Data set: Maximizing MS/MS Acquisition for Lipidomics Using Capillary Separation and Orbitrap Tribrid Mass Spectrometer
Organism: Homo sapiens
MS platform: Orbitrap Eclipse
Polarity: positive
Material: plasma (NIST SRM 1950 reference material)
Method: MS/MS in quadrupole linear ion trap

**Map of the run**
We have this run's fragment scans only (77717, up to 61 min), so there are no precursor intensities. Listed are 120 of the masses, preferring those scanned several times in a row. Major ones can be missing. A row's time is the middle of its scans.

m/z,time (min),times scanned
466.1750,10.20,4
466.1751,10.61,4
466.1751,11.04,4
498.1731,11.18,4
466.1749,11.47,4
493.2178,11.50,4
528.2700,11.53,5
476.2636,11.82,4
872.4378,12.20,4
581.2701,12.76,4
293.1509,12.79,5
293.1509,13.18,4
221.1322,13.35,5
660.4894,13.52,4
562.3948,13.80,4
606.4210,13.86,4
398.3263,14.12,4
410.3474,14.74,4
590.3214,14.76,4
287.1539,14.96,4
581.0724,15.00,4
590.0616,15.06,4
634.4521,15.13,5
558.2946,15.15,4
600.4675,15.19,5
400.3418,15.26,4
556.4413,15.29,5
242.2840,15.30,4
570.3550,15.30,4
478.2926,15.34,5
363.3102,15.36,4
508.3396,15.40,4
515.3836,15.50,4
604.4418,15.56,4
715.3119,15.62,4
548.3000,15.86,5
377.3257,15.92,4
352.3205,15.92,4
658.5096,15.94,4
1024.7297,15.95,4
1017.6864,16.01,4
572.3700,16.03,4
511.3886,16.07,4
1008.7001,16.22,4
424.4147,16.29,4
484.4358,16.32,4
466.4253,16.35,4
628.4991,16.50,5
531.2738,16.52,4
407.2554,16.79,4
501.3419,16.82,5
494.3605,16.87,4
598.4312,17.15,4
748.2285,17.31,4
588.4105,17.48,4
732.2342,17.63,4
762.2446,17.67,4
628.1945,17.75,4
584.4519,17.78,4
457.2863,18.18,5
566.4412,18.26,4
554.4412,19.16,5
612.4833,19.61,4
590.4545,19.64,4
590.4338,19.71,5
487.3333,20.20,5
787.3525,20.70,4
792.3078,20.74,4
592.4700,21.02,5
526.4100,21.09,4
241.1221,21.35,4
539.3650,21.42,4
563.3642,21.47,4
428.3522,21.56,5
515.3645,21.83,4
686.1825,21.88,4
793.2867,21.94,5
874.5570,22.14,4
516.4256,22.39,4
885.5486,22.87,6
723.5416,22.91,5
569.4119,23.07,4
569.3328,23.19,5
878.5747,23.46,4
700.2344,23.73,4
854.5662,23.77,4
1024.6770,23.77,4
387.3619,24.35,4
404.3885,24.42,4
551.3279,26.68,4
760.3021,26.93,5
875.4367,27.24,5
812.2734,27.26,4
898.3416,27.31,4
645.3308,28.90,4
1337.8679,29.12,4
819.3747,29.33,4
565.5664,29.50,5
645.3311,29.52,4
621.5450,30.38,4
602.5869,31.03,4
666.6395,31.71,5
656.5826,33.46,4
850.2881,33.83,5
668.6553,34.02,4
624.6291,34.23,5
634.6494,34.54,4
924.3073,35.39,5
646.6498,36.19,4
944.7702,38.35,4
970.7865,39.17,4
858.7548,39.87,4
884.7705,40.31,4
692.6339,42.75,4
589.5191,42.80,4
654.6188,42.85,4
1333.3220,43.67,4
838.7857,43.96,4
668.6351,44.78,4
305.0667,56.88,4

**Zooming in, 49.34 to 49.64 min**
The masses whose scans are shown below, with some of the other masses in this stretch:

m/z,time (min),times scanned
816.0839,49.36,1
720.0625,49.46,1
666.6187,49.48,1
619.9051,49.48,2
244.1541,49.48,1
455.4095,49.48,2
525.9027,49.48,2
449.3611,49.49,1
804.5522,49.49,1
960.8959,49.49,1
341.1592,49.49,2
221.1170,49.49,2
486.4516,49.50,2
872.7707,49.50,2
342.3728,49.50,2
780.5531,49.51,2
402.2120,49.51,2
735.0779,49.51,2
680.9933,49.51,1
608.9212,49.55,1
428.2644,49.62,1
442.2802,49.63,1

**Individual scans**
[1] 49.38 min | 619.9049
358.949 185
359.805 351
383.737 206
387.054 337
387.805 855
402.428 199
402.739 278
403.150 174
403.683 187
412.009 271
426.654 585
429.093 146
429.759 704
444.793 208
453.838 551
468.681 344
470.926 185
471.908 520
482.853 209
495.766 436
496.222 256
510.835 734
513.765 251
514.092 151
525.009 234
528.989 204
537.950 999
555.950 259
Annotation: Likely inorganic or metal-containing ion. Confidence 0.65.

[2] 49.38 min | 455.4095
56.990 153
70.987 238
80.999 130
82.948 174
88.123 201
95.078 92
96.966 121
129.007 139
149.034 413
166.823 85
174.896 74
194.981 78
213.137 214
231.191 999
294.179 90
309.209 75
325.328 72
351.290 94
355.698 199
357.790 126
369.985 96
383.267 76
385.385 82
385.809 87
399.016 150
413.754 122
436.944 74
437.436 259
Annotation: Tentative composition C28H55O4+. Another ion of the same compound would help confirm this. Much of the strong signal is not assigned to this ion.

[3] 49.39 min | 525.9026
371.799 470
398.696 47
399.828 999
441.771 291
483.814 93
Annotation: Likely inorganic or metal-containing ion. Confidence 0.65.

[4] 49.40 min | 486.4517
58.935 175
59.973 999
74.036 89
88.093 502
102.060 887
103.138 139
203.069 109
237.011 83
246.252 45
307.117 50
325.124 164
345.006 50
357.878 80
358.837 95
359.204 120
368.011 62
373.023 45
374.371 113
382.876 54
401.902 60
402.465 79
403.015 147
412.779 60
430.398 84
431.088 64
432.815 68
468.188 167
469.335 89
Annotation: Tentative composition C29H60NO4+. Much of the strong signal is not assigned to this ion.

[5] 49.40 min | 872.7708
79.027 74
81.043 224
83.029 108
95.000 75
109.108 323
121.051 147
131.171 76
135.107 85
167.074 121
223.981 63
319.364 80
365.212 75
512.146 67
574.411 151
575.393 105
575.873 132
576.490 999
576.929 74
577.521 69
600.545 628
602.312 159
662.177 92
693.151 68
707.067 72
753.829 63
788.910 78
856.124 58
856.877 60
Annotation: Tentative composition C55H102NO6+. Much of the strong signal is not assigned to this ion.

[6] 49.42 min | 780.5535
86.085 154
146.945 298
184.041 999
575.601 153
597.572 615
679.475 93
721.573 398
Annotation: Likely the lipid PC 34:2 (C42H80NO8P, [M+Na]+). Another ion of the same compound would help confirm this. Confidence 0.88.
Peak assignments:
146.945 = CHNaO5P+

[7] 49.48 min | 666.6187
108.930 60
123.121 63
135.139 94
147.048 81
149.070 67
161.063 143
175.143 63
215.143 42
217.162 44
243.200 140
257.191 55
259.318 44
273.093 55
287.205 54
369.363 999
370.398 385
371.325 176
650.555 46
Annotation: Tentative composition C45H80NO2+. This scan alone may not settle the call.

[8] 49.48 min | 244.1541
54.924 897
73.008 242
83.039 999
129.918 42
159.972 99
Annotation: Composition C12H22NO4+; not identified further. This scan alone may not settle the call. Much of the strong signal is not assigned to this ion.

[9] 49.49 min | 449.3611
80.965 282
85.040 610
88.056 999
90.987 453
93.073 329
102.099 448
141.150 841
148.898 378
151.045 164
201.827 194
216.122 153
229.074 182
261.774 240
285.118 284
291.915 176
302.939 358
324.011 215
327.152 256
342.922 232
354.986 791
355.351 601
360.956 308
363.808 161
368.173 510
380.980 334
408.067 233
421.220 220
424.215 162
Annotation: Tentative composition C26H50NaO4+. Another ion of the same compound would help confirm this. Much of the strong signal is not assigned to this ion.

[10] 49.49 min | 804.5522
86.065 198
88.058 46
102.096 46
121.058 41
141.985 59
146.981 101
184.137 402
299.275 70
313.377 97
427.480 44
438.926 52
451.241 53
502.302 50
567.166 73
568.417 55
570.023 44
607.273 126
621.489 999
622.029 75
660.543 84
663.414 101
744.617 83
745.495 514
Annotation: Tentative composition C44H80NNaO8P+.

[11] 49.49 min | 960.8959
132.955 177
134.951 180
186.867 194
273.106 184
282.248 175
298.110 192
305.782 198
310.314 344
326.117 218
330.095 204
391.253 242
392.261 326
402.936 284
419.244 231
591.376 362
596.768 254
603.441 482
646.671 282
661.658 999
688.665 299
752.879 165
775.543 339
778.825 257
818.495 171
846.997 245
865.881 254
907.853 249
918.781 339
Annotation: Tentative composition C61H118NO6+.

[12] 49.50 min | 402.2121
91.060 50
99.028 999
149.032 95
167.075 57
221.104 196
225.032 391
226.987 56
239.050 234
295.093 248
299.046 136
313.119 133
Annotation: Likely siloxane background ion. This scan alone may not settle the call. Confidence 0.93.

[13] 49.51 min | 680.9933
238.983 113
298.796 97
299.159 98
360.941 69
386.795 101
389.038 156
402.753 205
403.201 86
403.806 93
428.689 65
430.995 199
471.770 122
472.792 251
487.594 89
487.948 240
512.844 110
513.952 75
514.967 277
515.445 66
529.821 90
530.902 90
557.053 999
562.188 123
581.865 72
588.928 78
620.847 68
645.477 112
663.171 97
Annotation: Likely inorganic or metal-containing ion. Confidence 0.65.

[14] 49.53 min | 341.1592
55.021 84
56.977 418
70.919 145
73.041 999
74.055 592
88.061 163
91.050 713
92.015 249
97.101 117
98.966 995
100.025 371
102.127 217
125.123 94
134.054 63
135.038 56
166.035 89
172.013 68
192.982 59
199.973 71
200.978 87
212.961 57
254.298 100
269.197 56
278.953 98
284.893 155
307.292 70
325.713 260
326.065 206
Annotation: Formula: undetermined. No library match.

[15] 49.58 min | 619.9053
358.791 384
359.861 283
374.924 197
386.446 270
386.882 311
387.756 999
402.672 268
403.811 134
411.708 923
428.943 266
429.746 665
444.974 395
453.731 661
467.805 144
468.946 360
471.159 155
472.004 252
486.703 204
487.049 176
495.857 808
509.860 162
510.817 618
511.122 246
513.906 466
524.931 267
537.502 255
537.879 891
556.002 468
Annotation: Likely inorganic or metal-containing ion. Confidence 0.65.

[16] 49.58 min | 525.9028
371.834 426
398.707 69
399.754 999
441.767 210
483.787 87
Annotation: Likely inorganic or metal-containing ion. Confidence 0.65.

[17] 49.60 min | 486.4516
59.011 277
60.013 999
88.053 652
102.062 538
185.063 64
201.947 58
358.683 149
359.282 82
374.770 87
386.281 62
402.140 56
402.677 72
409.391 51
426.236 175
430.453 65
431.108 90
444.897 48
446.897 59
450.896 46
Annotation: Tentative composition C29H60NO4+. This scan alone may not settle the call. Much of the strong signal is not assigned to this ion.

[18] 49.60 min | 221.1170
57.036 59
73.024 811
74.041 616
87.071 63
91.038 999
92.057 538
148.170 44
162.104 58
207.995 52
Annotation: Ion C13H17O3+, likely [M+H]+ of C13H16O3; structure open. Much of the strong signal is not assigned to this ion.

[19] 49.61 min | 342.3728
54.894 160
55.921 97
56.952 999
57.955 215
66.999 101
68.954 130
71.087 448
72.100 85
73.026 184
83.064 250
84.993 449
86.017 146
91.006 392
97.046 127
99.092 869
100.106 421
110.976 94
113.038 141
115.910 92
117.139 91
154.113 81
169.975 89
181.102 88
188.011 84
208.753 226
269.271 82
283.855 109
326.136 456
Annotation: Formula: undetermined. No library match.

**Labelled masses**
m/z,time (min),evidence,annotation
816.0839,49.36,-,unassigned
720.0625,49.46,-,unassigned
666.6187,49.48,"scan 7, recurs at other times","tentatively C45H80NO2+ (perhaps background, or a peak's tail)"
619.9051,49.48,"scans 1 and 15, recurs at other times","probably an inorganic or metal-containing ion (perhaps background, or a peak's tail)"
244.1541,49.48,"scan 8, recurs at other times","probably C12H22NO4+ (the spectrum may be mixed) (perhaps background, or a peak's tail)"
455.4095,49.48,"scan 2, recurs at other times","tentatively C28H55O4+ (the spectrum may be mixed) (perhaps background, or a peak's tail)"
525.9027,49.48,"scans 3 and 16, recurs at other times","probably an inorganic or metal-containing ion (perhaps background, or a peak's tail)"
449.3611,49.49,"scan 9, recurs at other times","tentatively C26H50NaO4+ (the spectrum may be mixed) (perhaps background, or a peak's tail)"
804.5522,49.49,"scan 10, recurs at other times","tentatively C44H80NNaO8P+ (perhaps background, or a peak's tail)"
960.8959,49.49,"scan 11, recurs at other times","tentatively C61H118NO6+ (perhaps background, or a peak's tail)"
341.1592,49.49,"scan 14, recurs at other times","unassigned (perhaps background, or a peak's tail)"
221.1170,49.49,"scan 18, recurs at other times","probably C13H16O3 [M+H]+ (the spectrum may be mixed) (perhaps background, or a peak's tail)"
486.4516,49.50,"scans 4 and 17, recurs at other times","tentatively C29H60NO4+ (the spectrum may be mixed) (perhaps background, or a peak's tail)"
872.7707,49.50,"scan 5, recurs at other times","tentatively C55H102NO6+ (the spectrum may be mixed) (perhaps background, or a peak's tail)"
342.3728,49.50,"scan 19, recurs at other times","unassigned (perhaps background, or a peak's tail)"
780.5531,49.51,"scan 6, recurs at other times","likely PC 34:2, C42H80NO8P [M+Na]+ (perhaps background, or a peak's tail)"
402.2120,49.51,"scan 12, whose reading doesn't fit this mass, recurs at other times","unassigned (perhaps background, or a peak's tail)"
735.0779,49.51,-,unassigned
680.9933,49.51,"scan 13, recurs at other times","probably an inorganic or metal-containing ion (perhaps background, or a peak's tail)"
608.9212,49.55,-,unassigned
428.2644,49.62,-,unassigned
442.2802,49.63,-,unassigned